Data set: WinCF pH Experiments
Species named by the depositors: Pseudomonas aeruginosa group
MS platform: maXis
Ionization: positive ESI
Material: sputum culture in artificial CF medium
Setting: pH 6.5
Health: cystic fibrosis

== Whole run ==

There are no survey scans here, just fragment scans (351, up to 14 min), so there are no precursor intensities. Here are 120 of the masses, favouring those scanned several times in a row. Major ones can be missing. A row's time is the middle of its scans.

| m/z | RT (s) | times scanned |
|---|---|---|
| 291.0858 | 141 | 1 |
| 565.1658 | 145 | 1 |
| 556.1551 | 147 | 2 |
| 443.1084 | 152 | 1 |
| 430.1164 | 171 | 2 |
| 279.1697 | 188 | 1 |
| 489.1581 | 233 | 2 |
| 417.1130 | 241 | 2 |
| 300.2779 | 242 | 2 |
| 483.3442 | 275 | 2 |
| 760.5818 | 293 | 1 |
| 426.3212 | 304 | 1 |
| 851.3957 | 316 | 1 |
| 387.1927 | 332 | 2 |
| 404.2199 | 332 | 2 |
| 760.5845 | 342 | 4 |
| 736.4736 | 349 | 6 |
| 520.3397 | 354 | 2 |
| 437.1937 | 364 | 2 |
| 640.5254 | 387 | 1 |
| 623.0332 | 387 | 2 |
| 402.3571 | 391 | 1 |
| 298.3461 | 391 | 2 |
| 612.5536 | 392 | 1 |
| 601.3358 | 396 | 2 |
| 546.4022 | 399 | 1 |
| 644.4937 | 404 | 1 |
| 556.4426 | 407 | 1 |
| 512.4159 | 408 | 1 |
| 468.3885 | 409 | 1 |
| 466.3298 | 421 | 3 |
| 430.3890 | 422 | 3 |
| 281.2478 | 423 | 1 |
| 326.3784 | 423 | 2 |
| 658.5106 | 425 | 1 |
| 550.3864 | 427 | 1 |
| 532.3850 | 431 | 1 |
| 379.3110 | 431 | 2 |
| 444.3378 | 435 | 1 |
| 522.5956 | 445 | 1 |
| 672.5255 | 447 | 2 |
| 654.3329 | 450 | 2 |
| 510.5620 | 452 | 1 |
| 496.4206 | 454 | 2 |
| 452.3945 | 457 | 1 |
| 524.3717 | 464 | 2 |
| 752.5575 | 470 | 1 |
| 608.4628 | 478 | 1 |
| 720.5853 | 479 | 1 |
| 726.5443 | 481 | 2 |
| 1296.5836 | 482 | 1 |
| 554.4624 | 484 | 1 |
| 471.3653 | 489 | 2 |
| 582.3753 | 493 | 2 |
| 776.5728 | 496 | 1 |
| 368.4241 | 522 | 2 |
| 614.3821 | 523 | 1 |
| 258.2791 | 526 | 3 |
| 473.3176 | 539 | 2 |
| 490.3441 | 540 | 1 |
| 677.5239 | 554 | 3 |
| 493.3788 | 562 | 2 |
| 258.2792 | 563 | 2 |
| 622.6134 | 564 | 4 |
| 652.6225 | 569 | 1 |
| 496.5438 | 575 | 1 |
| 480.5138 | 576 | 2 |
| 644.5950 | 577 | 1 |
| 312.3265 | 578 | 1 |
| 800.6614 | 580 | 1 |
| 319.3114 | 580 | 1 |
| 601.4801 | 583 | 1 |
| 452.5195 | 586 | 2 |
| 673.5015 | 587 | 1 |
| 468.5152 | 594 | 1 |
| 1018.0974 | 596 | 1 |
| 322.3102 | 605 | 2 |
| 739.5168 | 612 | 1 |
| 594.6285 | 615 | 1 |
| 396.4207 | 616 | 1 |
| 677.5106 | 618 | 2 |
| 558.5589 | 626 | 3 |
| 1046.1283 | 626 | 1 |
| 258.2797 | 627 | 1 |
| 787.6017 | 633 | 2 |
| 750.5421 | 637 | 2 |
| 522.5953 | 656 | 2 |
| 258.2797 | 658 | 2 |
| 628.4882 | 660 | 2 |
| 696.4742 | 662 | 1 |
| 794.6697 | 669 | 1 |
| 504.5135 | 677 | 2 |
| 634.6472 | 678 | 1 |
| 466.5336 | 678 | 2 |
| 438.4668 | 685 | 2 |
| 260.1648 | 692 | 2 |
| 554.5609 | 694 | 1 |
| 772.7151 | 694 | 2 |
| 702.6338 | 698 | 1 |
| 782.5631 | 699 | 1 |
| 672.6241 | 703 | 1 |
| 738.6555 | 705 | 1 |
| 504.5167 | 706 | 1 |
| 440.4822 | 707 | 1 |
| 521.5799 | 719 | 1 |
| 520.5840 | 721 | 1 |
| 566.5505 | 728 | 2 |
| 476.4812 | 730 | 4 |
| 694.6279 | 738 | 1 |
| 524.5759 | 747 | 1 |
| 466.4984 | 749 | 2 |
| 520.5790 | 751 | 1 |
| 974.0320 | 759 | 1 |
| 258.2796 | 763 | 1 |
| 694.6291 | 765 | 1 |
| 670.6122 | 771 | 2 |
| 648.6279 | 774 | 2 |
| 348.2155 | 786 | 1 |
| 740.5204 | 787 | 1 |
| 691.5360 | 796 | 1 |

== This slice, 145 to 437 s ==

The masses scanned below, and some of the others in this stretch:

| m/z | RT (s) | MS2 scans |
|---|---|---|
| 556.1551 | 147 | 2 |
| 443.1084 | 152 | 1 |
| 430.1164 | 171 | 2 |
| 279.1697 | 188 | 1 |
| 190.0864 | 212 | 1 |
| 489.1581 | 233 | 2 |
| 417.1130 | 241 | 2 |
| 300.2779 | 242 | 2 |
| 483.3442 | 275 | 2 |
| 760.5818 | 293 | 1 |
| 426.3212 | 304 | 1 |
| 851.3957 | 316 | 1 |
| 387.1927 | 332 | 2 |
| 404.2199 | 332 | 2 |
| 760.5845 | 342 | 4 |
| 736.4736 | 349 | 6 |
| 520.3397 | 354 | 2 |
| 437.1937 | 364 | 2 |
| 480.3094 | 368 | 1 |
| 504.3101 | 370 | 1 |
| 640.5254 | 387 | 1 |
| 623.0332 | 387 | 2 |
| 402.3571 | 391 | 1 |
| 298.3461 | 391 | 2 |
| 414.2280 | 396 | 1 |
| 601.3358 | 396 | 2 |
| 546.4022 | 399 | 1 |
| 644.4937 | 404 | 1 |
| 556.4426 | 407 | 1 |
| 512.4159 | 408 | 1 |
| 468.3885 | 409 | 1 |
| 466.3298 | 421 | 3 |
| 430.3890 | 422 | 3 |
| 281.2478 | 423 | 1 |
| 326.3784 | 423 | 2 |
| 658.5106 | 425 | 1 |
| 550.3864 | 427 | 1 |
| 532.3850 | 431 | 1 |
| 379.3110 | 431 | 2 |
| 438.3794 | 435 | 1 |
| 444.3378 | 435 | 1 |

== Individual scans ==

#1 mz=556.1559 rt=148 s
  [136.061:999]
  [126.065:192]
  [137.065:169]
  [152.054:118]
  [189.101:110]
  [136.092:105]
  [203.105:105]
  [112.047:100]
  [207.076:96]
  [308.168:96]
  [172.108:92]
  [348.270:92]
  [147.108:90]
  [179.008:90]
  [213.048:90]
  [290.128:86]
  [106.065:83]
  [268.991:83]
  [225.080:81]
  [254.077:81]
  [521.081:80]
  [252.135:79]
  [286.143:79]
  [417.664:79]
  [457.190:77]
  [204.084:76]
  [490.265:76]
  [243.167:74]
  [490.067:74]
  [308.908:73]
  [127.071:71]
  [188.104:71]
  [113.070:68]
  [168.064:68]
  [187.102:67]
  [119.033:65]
Ion formula probably C20H27N7O10P+. A better scan would help confirm this.
Candidates for C20H26N7O10P [M+H]+, with the chance of each: Cc1cn(C2CC(OP(=O)(O)OCC3OC(n4cnc5c(N)ncnc54)CC3O)C(CO)O2)c(=O)[nH]c1=O, p=24%; Cc1cn(C2CC(O)C(COP(=O)(O)OCC3OC(n4cnc5c(N)ncnc54)CC3O)O2)c(=O)[nH]c1=O, p=4%; Cc1cn(C2CC(O)C(COP(=O)(O)OC3CC(n4cnc5c(N)ncnc54)OC3CO)O2)c(=O)[nH]c1=O, p=3%; something else, p=69%
Fragment ions: 106.065: C7H8N+; 113.070: C5H9N2O+; 119.033: C4H7O4+; 126.065: C5H8N3O+; 136.061: C5H6N5+; 172.108: C7H14N3O2+

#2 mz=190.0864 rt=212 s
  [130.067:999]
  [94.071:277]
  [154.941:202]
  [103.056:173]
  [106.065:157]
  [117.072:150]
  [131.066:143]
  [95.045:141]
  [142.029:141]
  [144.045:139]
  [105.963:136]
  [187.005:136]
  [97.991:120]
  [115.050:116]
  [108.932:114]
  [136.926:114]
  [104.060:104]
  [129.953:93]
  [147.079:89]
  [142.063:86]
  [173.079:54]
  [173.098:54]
Ion C11H12NO2+, likely [M+H]+ of C11H11NO2; structure open. Some main peaks are unassigned, so the spectrum may be mixed.

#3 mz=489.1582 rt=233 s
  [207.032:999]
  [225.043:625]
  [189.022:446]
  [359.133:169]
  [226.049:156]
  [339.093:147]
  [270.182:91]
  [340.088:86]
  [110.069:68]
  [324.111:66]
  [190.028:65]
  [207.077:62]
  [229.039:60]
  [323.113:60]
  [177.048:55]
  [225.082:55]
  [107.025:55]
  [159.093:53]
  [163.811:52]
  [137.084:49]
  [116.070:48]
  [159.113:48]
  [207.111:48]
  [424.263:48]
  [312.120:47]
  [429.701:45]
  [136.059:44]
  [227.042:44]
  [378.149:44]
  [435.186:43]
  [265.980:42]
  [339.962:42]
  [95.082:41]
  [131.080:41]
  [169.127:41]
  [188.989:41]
Likely siloxane background ion.

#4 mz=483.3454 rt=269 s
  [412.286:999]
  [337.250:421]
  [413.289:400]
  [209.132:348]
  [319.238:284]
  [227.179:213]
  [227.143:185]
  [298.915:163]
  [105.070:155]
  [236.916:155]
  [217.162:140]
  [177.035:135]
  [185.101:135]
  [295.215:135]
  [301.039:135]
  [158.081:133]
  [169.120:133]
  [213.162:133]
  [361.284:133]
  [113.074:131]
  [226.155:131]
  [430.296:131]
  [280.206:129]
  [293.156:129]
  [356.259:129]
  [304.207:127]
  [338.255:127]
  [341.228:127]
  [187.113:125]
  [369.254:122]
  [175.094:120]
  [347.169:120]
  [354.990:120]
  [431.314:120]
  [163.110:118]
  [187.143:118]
Tentatively glycocholic acid, CC(CCC(=O)NCC(=O)O)C1CCC2C3C(O)CC4CC(O)CCC4(C)C3CC(O)C12C or a related isomer (C26H43NO6, [M+NH4]+).
Candidates for C26H43NO6 [M+NH4]+, with the chance of each: glycocholic acid, CC(CCC(=O)NCC(=O)O)C1CCC2C3C(O)CC4CC(O)CCC4(C)C3CC(O)C12C, p=18%; CC(CCC(=O)NCC(=O)O)C1CCC2C3CC(O)C4CC(O)CCC4(C)C3CC(O)C12C, p=4%; something else, p=78%
Fragment ions: 105.070: C8H9+; 158.081: C7H12NO3+; 187.143: C9H19N2O2+; 209.132: C16H17+; 227.143: C16H19O+; 227.179: C17H23+; 295.215: C17H29NO3+•; 319.238: C19H31N2O2+ loss of C7H16O4; 356.259: C23H34NO2+; 361.284: C22H37N2O2+ loss of C4H10O4; 369.254: C23H33N2O2+; 412.286: C26H38NO3+; 430.296: C26H40NO4+ loss of 2 H2O + NH3

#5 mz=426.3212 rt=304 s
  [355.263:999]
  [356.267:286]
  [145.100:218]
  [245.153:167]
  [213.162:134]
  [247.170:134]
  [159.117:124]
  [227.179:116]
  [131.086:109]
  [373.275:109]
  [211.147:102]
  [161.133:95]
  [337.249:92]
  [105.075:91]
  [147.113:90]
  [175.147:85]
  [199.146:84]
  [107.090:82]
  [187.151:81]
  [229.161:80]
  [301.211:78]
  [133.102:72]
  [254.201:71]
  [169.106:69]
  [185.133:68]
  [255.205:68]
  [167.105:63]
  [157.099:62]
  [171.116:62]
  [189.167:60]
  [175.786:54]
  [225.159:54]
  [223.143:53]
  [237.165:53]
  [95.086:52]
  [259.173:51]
cholic acid, CC(CCC(=O)O)C1CCC2C3C(O)CC4CC(O)CCC4(C)C3CC(O)C12C or a close isomer (C24H40O5, [M+NH4]+). Likely class: Steroids and steroid derivatives.
Candidates for C24H40O5 [M+NH4]+, with the chance of each: cholic acid, CC(CCC(=O)O)C1CCC2C3C(O)CC4CC(O)CCC4(C)C3CC(O)C12C, p=33%; CC(CCC(=O)O)C1C(O)CC2C3C(O)CC4CCCCC4(C)C3CC(O)C21C, p=6%; CC(CCC(=O)O)C1CC(O)C2C3CCC4CC(O)CCC4(C)C3C(O)CC12C, p=6%; avicholic acid, CC(CCC(=O)O)C1C(O)CC2C3C(O)CC4CC(O)CCC4(C)C3CCC21C, p=5%; CC(CCC(=O)O)C1CCC2C3C(O)CC4CC(O)CCC4(C)C3C(O)CC12C, p=3%; something else, p=47%
Fragment ions: 95.086: C7H11+; 131.086: C10H11+; 145.100: C11H13+; 159.117: C12H15+; 161.133: C12H17+; 171.116: C13H15+; 175.147: C13H19+; 185.133: C14H17+; 211.147: C16H19+; 213.162: C16H21+; 227.179: C17H23+; 355.263: C24H35O2+; 373.275: C24H37O3+ loss of 2 H2O + NH3

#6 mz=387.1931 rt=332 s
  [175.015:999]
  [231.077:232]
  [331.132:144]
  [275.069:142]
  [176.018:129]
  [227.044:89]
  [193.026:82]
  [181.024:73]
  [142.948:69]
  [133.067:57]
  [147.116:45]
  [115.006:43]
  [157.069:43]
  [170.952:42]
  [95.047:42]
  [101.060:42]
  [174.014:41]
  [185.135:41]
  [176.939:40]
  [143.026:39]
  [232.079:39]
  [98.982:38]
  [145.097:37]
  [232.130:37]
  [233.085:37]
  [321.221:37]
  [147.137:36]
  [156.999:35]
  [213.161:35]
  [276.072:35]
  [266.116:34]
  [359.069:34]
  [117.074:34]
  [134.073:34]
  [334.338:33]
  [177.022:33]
Ion formula probably C21H27N2O5+. A better scan would help confirm this.

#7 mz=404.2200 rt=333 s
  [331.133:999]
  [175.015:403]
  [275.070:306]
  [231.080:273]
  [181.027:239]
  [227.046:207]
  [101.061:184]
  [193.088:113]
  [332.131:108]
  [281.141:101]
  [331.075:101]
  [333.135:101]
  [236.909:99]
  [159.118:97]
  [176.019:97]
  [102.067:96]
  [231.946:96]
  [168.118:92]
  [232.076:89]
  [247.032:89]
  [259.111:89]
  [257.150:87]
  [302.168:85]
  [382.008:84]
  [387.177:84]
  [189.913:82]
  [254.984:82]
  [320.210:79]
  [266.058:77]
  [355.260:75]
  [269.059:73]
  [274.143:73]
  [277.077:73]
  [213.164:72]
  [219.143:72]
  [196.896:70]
Ion formula probably C21H30N3O5+. A better scan would help confirm this. Some main peaks are unassigned, so the spectrum may be mixed.

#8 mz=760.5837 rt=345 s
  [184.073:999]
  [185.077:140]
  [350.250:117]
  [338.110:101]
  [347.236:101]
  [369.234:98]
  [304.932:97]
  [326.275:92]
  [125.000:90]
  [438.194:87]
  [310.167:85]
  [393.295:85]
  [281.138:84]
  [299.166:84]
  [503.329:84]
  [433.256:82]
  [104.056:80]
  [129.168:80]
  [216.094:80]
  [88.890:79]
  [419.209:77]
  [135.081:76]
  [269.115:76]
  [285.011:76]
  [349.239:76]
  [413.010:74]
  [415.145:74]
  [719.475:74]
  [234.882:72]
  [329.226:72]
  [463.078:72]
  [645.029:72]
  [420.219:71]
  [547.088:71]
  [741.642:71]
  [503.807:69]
Ion C42H83NO8P+, likely [M+H]+ of C42H82NO8P; structure open. Likely class: Glycerophospholipids.
Fragment ions: 125.000: C2H6O4P+; 135.081: C9H11O+; 184.073: C5H15NO4P+; 269.115: C10H22O6P+; 281.138: C15H21O5+; 350.250: C24H32NO+

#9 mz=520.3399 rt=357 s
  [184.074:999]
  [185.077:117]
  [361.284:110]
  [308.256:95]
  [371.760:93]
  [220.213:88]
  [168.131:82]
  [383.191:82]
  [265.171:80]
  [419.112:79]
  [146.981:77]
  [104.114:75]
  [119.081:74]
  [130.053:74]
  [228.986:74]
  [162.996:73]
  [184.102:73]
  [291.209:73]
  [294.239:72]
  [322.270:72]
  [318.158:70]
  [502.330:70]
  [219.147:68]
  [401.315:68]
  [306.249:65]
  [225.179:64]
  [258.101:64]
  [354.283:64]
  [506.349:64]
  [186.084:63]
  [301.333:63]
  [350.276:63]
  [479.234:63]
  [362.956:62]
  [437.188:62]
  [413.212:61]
A weak lead: LPC 18:2, C26H50NO7P, [M+H]+.
Fragment ions: 184.074: C5H15NO4P+; 291.209: C15H32O3P+; 361.284: C20H42O3P+ loss of C6H9NO4; 401.315: C23H46O3P+ loss of C3H5NO4; 502.330: C26H49NO6P+ loss of H2O

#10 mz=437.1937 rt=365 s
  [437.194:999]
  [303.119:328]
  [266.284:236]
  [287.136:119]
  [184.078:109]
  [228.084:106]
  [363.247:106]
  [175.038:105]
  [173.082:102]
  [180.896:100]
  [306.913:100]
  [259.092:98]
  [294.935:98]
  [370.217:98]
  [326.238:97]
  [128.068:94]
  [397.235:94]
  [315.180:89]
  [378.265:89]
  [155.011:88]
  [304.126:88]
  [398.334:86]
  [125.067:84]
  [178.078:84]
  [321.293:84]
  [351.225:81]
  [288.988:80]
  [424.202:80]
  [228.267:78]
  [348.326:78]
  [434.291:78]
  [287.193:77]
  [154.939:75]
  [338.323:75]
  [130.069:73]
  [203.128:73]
Ion formula probably C24H30NaO6+.

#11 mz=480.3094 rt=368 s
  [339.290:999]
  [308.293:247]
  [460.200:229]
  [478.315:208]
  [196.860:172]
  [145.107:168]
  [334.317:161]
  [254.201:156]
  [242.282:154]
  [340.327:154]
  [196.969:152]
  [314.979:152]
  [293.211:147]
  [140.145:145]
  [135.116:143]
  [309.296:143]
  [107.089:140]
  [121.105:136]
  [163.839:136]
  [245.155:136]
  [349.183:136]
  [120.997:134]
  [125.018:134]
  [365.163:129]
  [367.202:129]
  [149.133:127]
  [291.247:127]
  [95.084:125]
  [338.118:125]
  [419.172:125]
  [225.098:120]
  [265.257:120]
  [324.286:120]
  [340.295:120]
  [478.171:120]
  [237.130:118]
Ion formula probably C23H47NO7P+.

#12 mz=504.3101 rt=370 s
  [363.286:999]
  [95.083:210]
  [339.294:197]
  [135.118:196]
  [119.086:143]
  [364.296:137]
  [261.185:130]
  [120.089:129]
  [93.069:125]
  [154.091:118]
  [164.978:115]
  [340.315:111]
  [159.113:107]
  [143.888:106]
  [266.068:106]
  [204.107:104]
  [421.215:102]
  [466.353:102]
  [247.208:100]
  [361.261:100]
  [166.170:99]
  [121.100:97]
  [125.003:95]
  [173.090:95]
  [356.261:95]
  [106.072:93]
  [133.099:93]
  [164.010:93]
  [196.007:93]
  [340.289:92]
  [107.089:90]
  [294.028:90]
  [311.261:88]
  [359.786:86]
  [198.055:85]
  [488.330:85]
Fragments are those of a lysophosphatidylethanolamine. Mass fits LPE 20:3, C25H46NO7P, as [M+H]+. Double-bond position and branching are not determined.
Fragment ions: 93.069: C7H9+; 119.086: C9H11+; 121.100: C9H13+; 164.010: C4H7NO4P+; 198.055: C12H8NO2+; 261.185: C17H25O2+; 266.068: C13H15O4P+•; 361.261: C22H35NO3+•; 363.286: C23H39O3+ loss of C2H8NO4P; 364.296: C19H43NO3P+ loss of C6H4O4

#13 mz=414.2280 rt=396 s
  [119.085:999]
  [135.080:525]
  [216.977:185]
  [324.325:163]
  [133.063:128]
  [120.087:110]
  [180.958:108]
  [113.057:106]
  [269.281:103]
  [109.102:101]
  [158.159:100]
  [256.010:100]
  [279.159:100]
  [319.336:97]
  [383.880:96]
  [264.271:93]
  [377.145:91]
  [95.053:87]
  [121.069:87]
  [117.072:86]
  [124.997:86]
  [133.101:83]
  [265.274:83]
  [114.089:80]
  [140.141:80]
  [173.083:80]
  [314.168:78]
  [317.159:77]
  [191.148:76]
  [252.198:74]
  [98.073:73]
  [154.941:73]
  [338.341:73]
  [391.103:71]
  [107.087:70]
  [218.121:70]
Composition C24H32NO5+; not identified further.
Fragment ions: 119.085: C9H11+; 133.101: C10H13+; 135.080: C9H11O+; 279.159: C16H23O4+ loss of C8H9NO

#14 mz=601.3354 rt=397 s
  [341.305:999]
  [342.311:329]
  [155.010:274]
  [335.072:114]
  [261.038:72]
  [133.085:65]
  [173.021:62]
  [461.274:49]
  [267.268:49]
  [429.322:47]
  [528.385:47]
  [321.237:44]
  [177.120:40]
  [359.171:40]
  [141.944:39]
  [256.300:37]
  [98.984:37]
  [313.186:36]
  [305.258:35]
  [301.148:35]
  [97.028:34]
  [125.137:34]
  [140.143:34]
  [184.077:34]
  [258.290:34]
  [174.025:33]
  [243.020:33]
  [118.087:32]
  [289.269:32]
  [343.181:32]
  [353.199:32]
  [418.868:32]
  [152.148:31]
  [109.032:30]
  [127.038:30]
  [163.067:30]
[M+H]+ of LPI 18:0, C27H53O12P.
Fragment ions: 133.085: C6H13O3+; 155.010: C3H8O5P+; 173.021: C3H10O6P+; 267.268: C18H35O+; 335.072: C9H20O11P+; 341.305: C21H41O3+; 429.322: C24H45O6+ loss of C3H9O6P; 461.274: C23H41O9+

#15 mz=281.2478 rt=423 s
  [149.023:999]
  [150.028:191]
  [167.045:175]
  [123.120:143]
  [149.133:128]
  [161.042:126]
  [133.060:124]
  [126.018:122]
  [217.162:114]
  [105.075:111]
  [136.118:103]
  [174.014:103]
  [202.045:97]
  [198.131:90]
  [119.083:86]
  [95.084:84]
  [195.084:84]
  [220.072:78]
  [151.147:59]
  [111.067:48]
Ion formula probably C18H33O2+. A better scan would help confirm this. Some main peaks are unassigned, so the spectrum may be mixed.

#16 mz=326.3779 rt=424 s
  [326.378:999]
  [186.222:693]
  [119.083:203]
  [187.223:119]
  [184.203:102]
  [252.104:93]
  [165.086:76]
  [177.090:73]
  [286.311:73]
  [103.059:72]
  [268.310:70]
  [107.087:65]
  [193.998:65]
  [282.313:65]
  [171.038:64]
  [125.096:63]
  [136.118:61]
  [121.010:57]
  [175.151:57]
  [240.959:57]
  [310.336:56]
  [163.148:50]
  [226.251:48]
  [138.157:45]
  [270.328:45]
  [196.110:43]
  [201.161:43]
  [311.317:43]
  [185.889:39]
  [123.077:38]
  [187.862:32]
Tentatively Didecyl-dimethylammonium, CCCCCCCCCC[N+](C)(C)CCCCCCCCCC or a related isomer (C22H48N, [M]+).

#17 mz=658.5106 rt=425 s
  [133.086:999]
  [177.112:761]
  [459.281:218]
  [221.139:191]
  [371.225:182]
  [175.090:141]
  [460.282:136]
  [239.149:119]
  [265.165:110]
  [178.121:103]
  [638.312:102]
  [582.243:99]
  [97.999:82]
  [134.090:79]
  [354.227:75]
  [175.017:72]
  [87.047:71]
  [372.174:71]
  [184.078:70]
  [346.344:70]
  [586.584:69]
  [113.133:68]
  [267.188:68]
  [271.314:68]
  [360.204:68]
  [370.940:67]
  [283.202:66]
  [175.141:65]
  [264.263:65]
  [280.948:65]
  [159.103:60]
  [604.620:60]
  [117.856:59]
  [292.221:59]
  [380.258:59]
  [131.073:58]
Ion C33H72NO11+, likely [M+NH4]+ of C33H68O11; structure open.
Candidates for C33H68O11 [M+NH4]+, with the chance of each: C13-Alcohol-10-ethoxylate, CCCCCCCCCCCCCOCCOCCOCCOCCOCCOCCOCCOCCOCCOCCO, p=29%; CC(C)CCCCCCCCCCOCCOCCOCCOCCOCCOCCOCCOCCOCCOCCO, p=4%; something else, p=67%
Fragment ions: 113.133: C8H17+; 133.086: C6H13O3+; 177.112: C8H17O4+; 221.139: C10H21O5+; 239.149: C10H23O6+; 265.165: C12H25O6+; 354.227: C19H32NO5+; 360.204: C17H30NO7+; 371.225: C16H35O9+; 459.281: C20H43O11+ loss of C13H29N

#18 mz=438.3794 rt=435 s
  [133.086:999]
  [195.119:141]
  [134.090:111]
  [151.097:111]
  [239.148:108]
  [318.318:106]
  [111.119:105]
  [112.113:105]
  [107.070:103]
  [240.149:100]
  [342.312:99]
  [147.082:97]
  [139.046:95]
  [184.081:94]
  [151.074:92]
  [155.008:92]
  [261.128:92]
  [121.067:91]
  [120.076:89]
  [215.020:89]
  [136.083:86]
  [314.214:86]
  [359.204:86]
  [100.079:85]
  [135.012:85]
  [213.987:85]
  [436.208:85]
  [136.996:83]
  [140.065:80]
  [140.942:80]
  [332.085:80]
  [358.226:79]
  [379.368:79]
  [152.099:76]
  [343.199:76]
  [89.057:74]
Fragments with one fitting formula: 133.086 C6H13O3+, 112.113 C7H14N+, 107.070 C4H11O3+.

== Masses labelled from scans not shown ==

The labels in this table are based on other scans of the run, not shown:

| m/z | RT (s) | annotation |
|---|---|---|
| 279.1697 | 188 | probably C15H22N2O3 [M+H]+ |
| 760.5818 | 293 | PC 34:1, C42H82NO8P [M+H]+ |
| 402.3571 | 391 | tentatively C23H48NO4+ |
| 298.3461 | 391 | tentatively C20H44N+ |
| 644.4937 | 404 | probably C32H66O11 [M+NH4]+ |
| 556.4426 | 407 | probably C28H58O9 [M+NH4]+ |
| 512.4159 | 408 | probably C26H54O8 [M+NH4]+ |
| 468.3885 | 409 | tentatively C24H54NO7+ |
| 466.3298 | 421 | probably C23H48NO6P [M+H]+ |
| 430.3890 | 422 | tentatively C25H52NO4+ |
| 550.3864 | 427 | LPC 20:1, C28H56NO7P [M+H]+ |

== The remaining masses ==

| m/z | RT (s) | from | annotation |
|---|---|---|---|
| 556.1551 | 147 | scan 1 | tentatively C20H27N7O10P+ |
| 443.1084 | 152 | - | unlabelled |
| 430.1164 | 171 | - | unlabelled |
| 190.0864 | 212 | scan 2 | probably C11H11NO2 [M+H]+ (the spectrum may be mixed) |
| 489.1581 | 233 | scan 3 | probably a siloxane background ion |
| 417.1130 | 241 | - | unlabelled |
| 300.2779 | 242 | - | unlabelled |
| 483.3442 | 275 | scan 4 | tentatively glycocholic acid or an isomer, C26H43NO6 [M+NH4]+ |
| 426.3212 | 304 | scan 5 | cholic acid or an isomer, C24H40O5 [M+NH4]+ |
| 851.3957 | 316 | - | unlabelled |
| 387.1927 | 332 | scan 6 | tentatively C21H27N2O5+ |
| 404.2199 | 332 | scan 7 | tentatively C21H30N3O5+ (the spectrum may be mixed) |
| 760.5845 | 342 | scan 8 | probably C42H82NO8P [M+H]+ |
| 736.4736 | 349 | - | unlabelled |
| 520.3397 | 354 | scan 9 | tentatively LPC 18:2, C26H50NO7P [M+H]+ |
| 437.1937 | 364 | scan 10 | tentatively C24H30NaO6+ |
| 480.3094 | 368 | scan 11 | tentatively C23H47NO7P+ |
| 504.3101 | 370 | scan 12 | LPE 20:3, C25H46NO7P [M+H]+ |
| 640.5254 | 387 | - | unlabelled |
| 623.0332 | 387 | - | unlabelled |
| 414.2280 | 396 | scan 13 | C24H32NO5+ |
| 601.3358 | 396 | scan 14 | LPI 18:0, C27H53O12P [M+H]+ |
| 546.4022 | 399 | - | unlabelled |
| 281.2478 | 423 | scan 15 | tentatively C18H33O2+ (the spectrum may be mixed) |
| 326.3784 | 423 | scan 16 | tentatively Didecyl-dimethylammonium or an isomer, C22H48N [M]+, usually a lab contaminant |
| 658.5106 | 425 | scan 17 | probably C33H68O11 [M+NH4]+ |
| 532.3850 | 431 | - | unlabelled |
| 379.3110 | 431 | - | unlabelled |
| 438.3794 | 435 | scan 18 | unlabelled |
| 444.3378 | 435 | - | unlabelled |